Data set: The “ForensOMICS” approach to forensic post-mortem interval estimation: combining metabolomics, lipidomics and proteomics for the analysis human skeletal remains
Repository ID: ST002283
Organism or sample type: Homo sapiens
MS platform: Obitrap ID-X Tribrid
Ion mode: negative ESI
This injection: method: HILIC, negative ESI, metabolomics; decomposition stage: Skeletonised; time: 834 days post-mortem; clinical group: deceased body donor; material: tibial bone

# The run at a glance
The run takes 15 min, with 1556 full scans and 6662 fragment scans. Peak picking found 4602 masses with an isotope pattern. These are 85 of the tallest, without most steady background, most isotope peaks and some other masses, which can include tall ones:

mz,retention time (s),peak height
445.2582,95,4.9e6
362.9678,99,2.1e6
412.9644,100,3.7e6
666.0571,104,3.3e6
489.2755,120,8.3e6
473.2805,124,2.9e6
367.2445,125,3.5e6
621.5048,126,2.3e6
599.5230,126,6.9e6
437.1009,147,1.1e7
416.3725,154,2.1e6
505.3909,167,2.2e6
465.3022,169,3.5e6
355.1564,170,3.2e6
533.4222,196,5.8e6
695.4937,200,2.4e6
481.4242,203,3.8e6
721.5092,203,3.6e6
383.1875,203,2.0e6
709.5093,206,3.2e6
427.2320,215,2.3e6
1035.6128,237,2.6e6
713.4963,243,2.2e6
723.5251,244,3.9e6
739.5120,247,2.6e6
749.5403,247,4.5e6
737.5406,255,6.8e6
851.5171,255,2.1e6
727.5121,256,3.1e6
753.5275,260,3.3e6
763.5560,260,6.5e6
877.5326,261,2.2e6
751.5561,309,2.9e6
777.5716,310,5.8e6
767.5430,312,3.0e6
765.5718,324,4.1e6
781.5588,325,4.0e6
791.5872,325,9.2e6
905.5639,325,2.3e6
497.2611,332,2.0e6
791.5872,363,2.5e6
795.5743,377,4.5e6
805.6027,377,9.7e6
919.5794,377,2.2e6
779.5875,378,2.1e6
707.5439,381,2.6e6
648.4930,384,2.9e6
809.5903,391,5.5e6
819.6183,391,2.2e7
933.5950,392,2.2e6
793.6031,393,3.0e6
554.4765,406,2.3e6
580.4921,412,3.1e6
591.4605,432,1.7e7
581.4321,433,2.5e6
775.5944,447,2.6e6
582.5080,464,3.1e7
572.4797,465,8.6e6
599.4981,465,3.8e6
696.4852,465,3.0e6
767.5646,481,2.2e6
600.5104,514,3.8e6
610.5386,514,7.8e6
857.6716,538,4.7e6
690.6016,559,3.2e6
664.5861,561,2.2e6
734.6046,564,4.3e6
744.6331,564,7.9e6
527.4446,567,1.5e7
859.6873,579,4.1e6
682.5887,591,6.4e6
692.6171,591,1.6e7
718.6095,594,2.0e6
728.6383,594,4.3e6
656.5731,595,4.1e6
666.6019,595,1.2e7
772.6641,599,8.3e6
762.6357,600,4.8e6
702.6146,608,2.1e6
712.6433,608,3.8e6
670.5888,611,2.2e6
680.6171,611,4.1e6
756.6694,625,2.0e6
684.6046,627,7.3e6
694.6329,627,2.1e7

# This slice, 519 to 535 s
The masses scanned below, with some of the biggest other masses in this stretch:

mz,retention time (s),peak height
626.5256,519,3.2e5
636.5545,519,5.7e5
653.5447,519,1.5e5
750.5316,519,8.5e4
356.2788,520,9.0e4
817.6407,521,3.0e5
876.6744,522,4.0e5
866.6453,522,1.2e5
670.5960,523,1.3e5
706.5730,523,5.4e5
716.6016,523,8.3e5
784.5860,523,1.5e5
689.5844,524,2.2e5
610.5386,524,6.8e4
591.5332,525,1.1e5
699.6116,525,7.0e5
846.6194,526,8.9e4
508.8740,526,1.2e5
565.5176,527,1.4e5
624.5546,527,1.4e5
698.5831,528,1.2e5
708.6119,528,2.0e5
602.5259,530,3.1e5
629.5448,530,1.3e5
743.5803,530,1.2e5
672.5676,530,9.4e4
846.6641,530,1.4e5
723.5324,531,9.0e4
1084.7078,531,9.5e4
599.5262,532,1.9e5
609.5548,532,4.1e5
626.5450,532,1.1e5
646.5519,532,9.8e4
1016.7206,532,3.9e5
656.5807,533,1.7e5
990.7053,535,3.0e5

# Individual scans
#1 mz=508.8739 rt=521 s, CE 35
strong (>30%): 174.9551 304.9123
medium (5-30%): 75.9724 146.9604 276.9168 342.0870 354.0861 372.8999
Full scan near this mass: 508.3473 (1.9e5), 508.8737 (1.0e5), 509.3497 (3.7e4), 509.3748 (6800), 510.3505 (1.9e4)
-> Reads as inorganic or metal-containing ion. Estimated probability 0.80. The spectrum may be mixed.

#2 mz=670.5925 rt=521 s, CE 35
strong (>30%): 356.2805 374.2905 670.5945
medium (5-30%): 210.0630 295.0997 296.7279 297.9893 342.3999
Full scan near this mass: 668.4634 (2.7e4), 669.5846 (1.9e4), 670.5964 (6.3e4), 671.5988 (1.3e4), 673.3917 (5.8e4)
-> Best ion formula, uncertain: C40H80NO6-. A better scan would help confirm this.

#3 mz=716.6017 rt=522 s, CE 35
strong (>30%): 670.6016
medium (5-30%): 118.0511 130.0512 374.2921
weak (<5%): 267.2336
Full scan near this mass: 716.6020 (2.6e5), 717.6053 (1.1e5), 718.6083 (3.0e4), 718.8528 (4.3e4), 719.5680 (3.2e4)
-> Elutes with scan 2, and together they fit one molecule, C40H81NO6, as [M-H]- there and [M+HCOO]- here. The ion is then C41H82NO8-.
Peaks: 670.6016 = C40H80NO6- (loss of CH2O2); 374.2921 = C20H40NO5-; 267.2336 = C17H31O2-; 130.0512 = C5H8NO3-; 118.0511 = C4H8NO3-

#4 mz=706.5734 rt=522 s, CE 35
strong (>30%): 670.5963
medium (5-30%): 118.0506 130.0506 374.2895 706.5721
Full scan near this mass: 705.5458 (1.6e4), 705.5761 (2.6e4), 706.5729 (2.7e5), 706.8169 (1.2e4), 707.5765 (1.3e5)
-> Comes out with scan 2, and together they fit one molecule, C40H81NO6, as [M-H]- there and [M+Cl]- here. Tentatively the lipid Cer 40:0;O5 (C40H81NO6, [M+Cl]-). Estimated probability 0.56.
Peaks: 706.5721 = precursor; 670.5963 = C40H80NO6- (loss of HCl); 374.2895 = C20H40NO5-; 130.0506 = C5H8NO3-; 118.0506 = C4H8NO3-

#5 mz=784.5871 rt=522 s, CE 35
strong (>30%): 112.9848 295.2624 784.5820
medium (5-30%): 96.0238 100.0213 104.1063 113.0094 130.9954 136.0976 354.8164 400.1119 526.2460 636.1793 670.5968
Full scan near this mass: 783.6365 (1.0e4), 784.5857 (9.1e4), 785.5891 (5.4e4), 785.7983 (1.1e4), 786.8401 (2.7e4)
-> Comes out with scan 2, and together they fit one molecule, C40H81NO6, as [M-H]- there and [M+CF3COO]- here. Without that clue: Unassigned.

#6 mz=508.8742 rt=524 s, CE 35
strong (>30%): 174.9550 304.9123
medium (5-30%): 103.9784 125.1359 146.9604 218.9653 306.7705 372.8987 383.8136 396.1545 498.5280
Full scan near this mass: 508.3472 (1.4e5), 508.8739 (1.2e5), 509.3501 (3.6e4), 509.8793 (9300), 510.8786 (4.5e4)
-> Reads as inorganic or metal-containing ion. Estimated probability 0.80. The spectrum may be mixed.

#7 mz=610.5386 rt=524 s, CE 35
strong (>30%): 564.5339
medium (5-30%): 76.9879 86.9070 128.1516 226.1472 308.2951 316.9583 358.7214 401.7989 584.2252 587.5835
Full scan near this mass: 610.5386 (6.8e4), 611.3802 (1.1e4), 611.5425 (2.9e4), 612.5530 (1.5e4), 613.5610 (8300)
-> Best ion formula, uncertain: C37H72NO5-. Estimated probability 0.55.
Peaks: 564.5339 = C36H70NO3- (loss of CH2O2); 308.2951 = C20H38NO-

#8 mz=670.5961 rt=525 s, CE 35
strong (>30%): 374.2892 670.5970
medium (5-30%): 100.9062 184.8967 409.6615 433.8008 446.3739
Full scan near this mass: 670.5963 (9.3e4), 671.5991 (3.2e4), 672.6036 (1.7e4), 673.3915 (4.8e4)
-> Comes out with scan 4, and together they fit one molecule, C40H81NO6, as [M+Cl]- there and [M-H]- here. The ion is then C40H80NO6-.

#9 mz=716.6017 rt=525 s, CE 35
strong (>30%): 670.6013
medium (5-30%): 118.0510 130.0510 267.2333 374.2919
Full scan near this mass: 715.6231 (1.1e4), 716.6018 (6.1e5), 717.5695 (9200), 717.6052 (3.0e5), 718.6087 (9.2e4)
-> Elutes with scan 4, and the two masses fit one molecule, C40H81NO6, as [M+Cl]- there and [M+HCOO]- here. The ion is then C41H82NO8-.
Peaks: 670.6013 = C40H80NO6- (loss of CH2O2); 374.2919 = C20H40NO5-; 267.2333 = C17H31O2-; 130.0510 = C5H8NO3-; 118.0510 = C4H8NO3-

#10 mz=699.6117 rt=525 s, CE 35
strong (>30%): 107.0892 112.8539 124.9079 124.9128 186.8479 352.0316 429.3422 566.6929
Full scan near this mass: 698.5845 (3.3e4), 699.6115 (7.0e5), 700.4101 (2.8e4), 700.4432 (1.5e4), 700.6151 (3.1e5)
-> Reads as inorganic or metal-containing ion. Estimated probability 0.65.

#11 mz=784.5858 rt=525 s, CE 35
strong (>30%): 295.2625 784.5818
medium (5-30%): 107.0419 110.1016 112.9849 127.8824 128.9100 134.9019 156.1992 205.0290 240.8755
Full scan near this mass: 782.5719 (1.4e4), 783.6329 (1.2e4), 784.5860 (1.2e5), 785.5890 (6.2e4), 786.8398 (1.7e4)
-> Comes out with scan 2, and together they fit one molecule, C40H81NO6, as [M-H]- there and [M+CF3COO]- here. Going by this scan only: Best ion formula, uncertain: C44H83NO8P-.
Peaks: 784.5818 = precursor; 295.2625 = C19H35O2-

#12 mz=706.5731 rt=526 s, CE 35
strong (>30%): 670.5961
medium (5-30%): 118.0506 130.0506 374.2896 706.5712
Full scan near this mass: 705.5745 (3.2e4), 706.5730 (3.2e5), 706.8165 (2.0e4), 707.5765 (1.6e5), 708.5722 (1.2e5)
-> Appears at about the same time as scan 2, and together they fit one molecule, C40H81NO6, as [M-H]- there and [M+Cl]- here. Tentatively the lipid Cer 40:0;O5 (C40H81NO6, [M+Cl]-). This ion alone may not settle the call. Estimated probability 0.52.
Peaks: 706.5712 = precursor; 670.5961 = C40H80NO6- (loss of HCl); 374.2896 = C20H40NO5-; 130.0506 = C5H8NO3-; 118.0506 = C4H8NO3-

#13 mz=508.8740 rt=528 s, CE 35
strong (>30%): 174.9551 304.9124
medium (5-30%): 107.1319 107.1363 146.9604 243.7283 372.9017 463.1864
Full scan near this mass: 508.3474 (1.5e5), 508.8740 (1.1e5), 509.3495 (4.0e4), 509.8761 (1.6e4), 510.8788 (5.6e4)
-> Reads as inorganic or metal-containing ion. Estimated probability 0.80. The spectrum may be mixed.

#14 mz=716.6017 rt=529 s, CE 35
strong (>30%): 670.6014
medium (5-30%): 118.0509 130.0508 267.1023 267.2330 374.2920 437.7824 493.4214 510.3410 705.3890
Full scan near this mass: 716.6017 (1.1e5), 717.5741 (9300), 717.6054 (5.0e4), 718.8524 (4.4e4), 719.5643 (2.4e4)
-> Elutes with scan 4, and together they fit one molecule, C40H81NO6, as [M+Cl]- there and [M+HCOO]- here. The ion is then C41H82NO8-.
Peaks: 670.6014 = C40H80NO6- (loss of CH2O2); 374.2920 = C20H40NO5-; 267.2330 = C17H31O2-; 130.0508 = C5H8NO3-; 118.0509 = C4H8NO3-

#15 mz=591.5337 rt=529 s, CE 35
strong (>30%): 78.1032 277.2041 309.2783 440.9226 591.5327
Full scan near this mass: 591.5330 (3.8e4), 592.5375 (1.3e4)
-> Best ion formula, uncertain: C38H71O4-.

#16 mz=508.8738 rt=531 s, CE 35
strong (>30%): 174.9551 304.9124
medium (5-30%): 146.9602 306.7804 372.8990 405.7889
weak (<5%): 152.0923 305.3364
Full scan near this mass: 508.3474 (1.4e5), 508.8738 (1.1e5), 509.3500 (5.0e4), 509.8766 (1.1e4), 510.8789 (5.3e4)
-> Reads as inorganic or metal-containing ion. Estimated probability 0.80. The spectrum may be mixed.

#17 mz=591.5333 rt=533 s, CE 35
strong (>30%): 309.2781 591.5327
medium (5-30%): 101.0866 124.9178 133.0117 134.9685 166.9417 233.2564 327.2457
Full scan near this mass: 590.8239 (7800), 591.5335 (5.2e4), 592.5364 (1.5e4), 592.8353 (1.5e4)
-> [M-H]- of C38H72O4; a weak lead is 12-[(Z)-icos-11-enoyl]oxyoctadecanoic acid, CCCCCCCCC=CCCCCCCCCCC(=O)OC(CCCCCC)CCCCCCCCCCC(=O)O or something close to it.

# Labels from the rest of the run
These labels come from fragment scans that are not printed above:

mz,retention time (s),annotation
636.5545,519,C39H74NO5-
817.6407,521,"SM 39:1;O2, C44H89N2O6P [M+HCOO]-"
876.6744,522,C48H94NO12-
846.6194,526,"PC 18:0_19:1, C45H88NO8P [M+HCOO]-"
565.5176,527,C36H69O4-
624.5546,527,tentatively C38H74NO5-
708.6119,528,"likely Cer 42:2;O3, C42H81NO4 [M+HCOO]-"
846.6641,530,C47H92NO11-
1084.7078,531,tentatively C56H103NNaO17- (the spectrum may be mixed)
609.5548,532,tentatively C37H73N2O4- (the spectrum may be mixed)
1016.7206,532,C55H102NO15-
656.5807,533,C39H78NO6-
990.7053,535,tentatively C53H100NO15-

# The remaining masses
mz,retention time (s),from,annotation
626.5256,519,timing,probably [M+Cl]- of the molecule that gives 636.5545 (C38H73NO3)
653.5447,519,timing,probably [M+NO3]- of the molecule that gives 636.5545 (C38H73NO3)
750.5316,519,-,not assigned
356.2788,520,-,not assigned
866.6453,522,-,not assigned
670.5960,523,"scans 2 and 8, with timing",probably [M-H]- of the molecule that gives 706.5730 (tentatively Cer 40:0;O5)
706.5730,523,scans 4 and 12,"tentatively Cer 40:0;O5, C40H81NO6 [M+Cl]-"
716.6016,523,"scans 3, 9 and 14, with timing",probably [M+HCOO]- of the molecule that gives 706.5730 (tentatively Cer 40:0;O5)
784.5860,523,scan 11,tentatively C44H83NO8P-
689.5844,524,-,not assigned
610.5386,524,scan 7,tentatively C37H72NO5-
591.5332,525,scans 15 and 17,"tentatively 12-[(Z)-icos-11-enoyl]oxyoctadecanoic acid or an isomer, C38H72O4 [M-H]-"
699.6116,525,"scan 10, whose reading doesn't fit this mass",not assigned
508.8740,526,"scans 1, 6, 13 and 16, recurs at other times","probably an inorganic or metal-containing ion (perhaps background, or a peak's tail)"
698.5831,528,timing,probably [M+Cl]- of the molecule that gives 708.6119 (likely Cer 42:2;O3)
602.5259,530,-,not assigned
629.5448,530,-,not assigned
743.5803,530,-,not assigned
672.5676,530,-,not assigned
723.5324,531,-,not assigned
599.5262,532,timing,probably [M+Cl]- of the molecule that gives 609.5548 (tentatively C36H72N2O2)
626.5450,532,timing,probably [M+NO3]- of the molecule that gives 609.5548 (tentatively C36H72N2O2)
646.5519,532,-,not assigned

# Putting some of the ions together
- At 519 s, 3 masses probably come from one molecule, C38H73NO3: 636.5545 [M+HCOO]-, 626.5256 [M+Cl]- and 653.5447 [M+NO3]-.
- At 523 s, 3 masses probably come from one molecule, tentatively Cer 40:0;O5 (C40H81NO6): 706.5730 [M+Cl]-, 670.5960 [M-H]- and 716.6016 [M+HCOO]-.
- At 528 s, 2 masses probably come from one molecule, likely Cer 42:2;O3 (C42H81NO4): 708.6119 [M+HCOO]- and 698.5831 [M+Cl]-.
- At 532 s, 3 masses probably come from one molecule, C36H72N2O2: 609.5548 [M+HCOO]-, 599.5262 [M+Cl]- and 626.5450 [M+NO3]-.